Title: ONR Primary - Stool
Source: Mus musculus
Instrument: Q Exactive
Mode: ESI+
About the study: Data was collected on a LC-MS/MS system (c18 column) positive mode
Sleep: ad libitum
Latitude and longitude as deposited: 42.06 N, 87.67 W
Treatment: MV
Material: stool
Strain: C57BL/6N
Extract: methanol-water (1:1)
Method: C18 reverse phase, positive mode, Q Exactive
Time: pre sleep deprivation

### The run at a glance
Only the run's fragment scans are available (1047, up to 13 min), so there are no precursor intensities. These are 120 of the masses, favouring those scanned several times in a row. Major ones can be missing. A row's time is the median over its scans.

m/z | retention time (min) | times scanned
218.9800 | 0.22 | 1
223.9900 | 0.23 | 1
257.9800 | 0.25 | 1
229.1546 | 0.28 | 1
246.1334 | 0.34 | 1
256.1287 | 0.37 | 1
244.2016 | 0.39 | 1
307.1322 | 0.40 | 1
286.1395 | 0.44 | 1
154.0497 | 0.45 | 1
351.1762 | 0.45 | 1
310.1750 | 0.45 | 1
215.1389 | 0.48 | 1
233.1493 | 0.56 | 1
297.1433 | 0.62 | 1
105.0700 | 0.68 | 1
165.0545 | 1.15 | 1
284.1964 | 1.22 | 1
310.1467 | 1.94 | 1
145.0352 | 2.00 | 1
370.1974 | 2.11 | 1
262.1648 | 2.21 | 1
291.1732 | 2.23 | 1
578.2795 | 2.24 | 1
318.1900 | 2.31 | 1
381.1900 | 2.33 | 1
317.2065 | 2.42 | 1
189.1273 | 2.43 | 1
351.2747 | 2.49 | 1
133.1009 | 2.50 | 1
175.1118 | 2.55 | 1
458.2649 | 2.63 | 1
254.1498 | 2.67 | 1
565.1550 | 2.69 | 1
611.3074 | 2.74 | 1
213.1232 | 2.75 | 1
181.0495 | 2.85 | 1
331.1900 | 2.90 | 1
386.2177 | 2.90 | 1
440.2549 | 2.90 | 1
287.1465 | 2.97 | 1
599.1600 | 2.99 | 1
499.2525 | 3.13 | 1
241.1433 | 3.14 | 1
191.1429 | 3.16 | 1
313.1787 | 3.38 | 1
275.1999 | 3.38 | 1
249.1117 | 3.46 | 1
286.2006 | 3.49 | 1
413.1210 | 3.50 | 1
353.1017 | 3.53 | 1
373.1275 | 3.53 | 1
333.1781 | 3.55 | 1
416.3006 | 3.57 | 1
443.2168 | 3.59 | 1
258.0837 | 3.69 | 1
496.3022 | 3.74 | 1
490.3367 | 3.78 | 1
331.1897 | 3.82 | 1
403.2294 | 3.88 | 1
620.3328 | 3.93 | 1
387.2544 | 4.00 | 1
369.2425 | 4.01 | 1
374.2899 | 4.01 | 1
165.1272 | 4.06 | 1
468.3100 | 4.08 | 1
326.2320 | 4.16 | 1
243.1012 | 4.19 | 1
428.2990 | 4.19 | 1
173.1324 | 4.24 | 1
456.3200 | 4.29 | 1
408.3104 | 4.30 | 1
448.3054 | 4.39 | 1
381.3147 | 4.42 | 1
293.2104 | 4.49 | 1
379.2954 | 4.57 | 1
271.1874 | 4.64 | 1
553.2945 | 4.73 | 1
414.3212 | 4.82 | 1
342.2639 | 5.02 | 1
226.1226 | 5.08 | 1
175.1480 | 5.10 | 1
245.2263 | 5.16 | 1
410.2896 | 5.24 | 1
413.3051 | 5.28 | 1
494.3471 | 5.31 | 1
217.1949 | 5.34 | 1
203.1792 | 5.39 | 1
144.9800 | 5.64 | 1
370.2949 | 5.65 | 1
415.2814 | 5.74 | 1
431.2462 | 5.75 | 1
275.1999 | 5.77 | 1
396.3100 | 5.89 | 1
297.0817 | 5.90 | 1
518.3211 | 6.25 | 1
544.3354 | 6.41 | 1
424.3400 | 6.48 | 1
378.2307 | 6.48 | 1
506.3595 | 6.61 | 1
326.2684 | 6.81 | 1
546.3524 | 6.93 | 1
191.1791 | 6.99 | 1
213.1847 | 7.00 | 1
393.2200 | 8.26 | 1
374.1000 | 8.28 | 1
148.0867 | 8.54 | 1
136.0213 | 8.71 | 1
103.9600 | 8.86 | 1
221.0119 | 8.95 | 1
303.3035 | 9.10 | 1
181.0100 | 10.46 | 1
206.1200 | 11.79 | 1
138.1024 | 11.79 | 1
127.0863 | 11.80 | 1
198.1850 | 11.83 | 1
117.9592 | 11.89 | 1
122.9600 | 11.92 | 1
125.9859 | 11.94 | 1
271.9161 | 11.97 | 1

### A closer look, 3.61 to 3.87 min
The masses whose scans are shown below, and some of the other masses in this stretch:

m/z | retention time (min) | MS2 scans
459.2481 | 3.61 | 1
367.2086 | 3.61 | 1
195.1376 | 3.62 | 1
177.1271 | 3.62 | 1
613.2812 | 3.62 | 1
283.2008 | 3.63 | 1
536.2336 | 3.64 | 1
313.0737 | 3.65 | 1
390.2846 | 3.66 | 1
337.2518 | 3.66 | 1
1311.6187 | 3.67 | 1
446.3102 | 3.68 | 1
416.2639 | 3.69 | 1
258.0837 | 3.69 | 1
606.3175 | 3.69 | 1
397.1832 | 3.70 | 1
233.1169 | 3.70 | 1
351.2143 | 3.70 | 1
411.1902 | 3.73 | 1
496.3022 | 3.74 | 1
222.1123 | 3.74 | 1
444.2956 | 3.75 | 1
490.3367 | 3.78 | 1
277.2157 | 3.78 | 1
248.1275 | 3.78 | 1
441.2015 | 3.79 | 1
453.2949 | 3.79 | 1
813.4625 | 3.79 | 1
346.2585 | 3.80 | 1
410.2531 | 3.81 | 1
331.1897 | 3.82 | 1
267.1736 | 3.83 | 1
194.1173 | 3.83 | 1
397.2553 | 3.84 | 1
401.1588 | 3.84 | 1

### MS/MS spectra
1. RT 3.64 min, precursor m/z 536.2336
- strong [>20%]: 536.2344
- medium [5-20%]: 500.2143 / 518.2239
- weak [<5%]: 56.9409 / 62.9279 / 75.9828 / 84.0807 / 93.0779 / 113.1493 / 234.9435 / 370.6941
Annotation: Ion C24H34N5O9+, likely [M+H]+ of C24H33N5O9; structure open. A better scan would help confirm this.
Chance of each structure for C24H33N5O9 [M+H]+:
- Cc1cc2nc3c(=O)[nH]c(=O)nc-3n(CCCCCCC(=O)O)c2cc1NCC(O)C(O)C(O)C(O)CO (22%)
- Cc1cc2nc3c(=O)n(CCCCCCC(=O)O)c(=O)[nH]c3nc2cc1NCC(O)C(O)C(O)C(O)CO (11%)
- other (67%)

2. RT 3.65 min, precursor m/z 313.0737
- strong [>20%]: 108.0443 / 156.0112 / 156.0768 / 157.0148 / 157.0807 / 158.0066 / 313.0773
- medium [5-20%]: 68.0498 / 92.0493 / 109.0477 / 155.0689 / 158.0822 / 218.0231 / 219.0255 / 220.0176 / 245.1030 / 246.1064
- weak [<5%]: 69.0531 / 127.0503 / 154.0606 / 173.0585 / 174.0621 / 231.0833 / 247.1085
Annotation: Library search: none. No confident formula. Small ions: 156.0768 C6H10N3O2+, 108.0443 C6H6NO+, 92.0493 C6H6N+, 68.0498 C4H6N+.

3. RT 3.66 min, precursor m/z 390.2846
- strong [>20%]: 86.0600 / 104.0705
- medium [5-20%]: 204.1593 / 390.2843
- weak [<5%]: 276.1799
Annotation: Tentative composition C20H40NO6+. This ion alone may not settle the call.

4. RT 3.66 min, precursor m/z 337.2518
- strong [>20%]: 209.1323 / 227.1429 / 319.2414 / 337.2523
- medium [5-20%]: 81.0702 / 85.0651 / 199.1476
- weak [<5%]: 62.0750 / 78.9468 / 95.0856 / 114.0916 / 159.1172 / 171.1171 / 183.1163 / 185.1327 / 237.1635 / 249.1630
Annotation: Assigned ions: 319.2414 C24H31+, 227.1429 C16H19O+, 209.1323 C16H17+, 199.1476 C15H19+. Tentative composition C24H33O+.

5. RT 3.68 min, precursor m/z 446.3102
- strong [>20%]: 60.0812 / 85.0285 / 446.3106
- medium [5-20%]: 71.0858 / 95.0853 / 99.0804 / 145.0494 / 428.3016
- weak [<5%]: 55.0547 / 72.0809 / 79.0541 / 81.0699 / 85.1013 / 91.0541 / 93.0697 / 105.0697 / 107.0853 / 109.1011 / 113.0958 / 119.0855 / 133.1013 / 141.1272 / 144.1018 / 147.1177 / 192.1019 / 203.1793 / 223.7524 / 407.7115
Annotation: Fragments: 85.0285 C4H5O2+, 60.0812 C3H10N+. Likely the lipid CAR 16:1;O3 (C23H43NO7, [M+H]+).

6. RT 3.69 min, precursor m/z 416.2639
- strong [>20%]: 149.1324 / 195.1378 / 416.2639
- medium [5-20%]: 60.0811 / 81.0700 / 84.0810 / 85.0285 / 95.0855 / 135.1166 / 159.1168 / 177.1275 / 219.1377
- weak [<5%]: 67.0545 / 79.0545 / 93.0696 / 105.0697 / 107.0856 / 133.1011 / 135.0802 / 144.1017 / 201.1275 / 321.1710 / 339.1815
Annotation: Ion C21H38NO7+, likely [M+H]+ of C21H37NO7; structure open.

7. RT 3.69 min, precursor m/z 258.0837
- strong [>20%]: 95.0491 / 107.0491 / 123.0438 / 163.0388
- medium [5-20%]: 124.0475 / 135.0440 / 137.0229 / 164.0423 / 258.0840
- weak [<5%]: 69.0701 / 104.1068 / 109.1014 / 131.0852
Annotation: Ion C15H13O4+, likely [M+H]+ of C15H12O4; structure open. What was isolated is the M+1 isotope of that ion.

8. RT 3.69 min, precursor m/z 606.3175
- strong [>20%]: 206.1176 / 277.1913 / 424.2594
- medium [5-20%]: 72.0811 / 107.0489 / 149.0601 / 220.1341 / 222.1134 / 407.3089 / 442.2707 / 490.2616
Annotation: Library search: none. No confident formula. Small ions: 107.0489 C7H7O+, 72.0811 C4H10N+.

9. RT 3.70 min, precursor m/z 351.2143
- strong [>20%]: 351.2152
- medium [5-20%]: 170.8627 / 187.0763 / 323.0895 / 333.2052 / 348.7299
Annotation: Tentative composition C18H32NaO5+. This ion alone may not settle the call.

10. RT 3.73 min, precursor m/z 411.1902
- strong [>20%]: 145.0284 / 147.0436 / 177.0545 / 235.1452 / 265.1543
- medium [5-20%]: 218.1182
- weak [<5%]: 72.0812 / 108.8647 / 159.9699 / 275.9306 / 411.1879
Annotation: Peaks explained: 265.1543 C14H21N2O3+, 218.1182 C13H16NO2+, 177.0545 C10H9O3+, 147.0436 C9H7O2+, 145.0284 C9H5O2+. Likely COc1cc(C=CC(=O)NCCCCNC(=O)C=Cc2ccc(O)cc2)ccc1O (C23H26N2O5, [M+H]+).
Chance of each structure for C23H26N2O5 [M+H]+:
- COc1cc(C=CC(=O)NCCCCNC(=O)C=Cc2ccc(O)cc2)ccc1O (72%)
- Coumaroyl feruloylputrescine, COc1cc(C=CC(=O)N(CCCCN)C(=O)C=Cc2ccc(O)cc2)ccc1O (4%)
- other (24%)

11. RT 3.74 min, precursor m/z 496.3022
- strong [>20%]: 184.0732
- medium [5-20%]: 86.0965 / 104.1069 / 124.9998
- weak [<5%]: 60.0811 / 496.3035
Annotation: Peaks explained: 184.0732 C5H15NO4P+, 124.9998 C2H6O4P+, 104.1069 C5H14NO+, 86.0965 C5H12N+. Lipid PC 15:0 (C23H46NO8P, [M+H]+); chains and positions are not fixed.

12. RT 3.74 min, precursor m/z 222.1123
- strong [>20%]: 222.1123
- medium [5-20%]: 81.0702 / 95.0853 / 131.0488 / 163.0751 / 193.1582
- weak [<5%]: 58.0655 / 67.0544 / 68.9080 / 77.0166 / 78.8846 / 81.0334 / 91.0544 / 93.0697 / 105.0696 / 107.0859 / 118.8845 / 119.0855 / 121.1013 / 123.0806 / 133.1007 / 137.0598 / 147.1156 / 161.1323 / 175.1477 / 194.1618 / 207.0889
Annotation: Fragment formulas: 163.0751 C10H11O2+, 131.0488 C9H7O+, 95.0853 C7H11+, 81.0702 C6H9+. Tentative composition C12H16NO3+.
Chance of each structure for C12H15NO3 [M+H]+:
- Metaxalone, Cc1cc(C)cc(OCC2CN=C(O)O2)c1 (20%)
- other (80%)

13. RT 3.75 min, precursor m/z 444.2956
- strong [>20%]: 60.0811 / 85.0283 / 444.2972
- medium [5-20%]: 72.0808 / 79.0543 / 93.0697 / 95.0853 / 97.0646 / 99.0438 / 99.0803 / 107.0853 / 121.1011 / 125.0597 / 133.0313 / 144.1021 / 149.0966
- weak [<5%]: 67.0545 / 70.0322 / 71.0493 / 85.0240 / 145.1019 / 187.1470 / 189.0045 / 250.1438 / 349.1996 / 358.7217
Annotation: Ion C23H42NO7+, likely [M+H]+ of C23H41NO7; structure open. A better scan would help confirm this.

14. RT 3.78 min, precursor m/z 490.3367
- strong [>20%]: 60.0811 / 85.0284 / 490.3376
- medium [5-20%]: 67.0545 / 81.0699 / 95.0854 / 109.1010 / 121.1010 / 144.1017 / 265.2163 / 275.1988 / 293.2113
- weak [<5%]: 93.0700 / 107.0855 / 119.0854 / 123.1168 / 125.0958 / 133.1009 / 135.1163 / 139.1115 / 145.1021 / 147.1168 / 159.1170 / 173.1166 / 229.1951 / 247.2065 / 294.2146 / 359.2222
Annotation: Peaks explained: 85.0284 C4H5O2+, 60.0811 C3H10N+. A weak lead: CAR 18:1;O4, C25H47NO8, [M+H]+.

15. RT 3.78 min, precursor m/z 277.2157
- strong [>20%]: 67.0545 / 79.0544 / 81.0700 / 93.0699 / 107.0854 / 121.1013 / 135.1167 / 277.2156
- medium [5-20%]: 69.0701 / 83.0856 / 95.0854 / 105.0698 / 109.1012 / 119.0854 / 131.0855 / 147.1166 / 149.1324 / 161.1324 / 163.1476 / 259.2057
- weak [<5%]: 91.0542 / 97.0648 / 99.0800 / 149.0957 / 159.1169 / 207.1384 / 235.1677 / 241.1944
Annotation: Composition C18H29O2+; not identified further.

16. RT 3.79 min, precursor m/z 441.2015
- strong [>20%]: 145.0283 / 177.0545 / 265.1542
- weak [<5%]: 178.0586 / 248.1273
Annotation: Level 3: C24H28N2O6 | [M+H]+ | Diferuloyl putrescine or isomer | COc1cc(C=CC(=O)NCCCCNC(=O)C=Cc2ccc(O)c(OC)c2)ccc1O

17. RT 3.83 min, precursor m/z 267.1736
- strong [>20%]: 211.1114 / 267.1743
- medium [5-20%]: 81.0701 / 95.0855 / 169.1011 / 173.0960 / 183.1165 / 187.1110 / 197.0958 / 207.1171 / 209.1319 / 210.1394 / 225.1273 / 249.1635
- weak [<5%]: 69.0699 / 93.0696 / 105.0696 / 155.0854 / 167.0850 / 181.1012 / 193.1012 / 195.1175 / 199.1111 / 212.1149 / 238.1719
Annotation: Assigned product ions: 211.1114 C15H15O+, 209.1319 C16H17+, 173.0960 C12H13O+. Composition C19H23O+; not identified further.

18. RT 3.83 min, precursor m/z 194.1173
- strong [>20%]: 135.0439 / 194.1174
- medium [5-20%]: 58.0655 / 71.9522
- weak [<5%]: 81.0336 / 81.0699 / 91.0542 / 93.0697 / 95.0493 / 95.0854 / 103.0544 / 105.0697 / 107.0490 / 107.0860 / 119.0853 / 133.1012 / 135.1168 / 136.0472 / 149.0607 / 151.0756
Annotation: Composition C11H16NO2+; not identified further.

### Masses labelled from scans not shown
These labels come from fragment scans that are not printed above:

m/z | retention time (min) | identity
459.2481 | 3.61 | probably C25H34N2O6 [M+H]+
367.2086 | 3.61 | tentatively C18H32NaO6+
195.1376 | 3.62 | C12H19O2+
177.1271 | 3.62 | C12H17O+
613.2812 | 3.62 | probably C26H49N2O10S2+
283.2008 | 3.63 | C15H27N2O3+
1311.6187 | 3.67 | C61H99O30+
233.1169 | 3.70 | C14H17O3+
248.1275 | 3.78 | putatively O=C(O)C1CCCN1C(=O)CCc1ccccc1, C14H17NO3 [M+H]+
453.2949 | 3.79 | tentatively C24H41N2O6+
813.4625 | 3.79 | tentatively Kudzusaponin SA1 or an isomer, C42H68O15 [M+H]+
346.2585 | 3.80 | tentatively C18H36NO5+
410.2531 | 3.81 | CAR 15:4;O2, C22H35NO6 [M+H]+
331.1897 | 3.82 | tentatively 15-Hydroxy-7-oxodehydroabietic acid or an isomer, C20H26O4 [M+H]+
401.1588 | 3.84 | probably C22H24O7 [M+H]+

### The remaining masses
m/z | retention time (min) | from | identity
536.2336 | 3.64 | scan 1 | probably C24H33N5O9 [M+H]+
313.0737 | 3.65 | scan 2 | unknown
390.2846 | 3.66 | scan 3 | tentatively C20H40NO6+
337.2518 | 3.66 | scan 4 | tentatively C24H33O+
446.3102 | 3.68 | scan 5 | likely CAR 16:1;O3, C23H43NO7 [M+H]+
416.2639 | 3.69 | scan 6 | probably C21H37NO7 [M+H]+
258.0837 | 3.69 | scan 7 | perhaps an isotope peak of C15H13O4+
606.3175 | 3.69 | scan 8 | unknown
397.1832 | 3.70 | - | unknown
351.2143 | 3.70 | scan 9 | tentatively C18H32NaO5+
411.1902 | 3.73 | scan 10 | likely COc1cc(C=CC(=O)NCCCCNC(=O)C=Cc2ccc(O)cc2)ccc1O, C23H26N2O5 [M+H]+
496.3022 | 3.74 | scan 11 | PC 15:0, C23H46NO8P [M+H]+
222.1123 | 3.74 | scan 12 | tentatively C12H16NO3+
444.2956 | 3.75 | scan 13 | probably C23H41NO7 [M+H]+
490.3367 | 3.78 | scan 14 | tentatively CAR 18:1;O4, C25H47NO8 [M+H]+
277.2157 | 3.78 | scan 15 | C18H29O2+
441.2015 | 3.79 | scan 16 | tentatively Diferuloyl putrescine or an isomer, C24H28N2O6 [M+H]+
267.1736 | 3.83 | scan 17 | C19H23O+
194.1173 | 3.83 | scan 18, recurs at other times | C11H16NO2+ (perhaps background, or a peak's tail)
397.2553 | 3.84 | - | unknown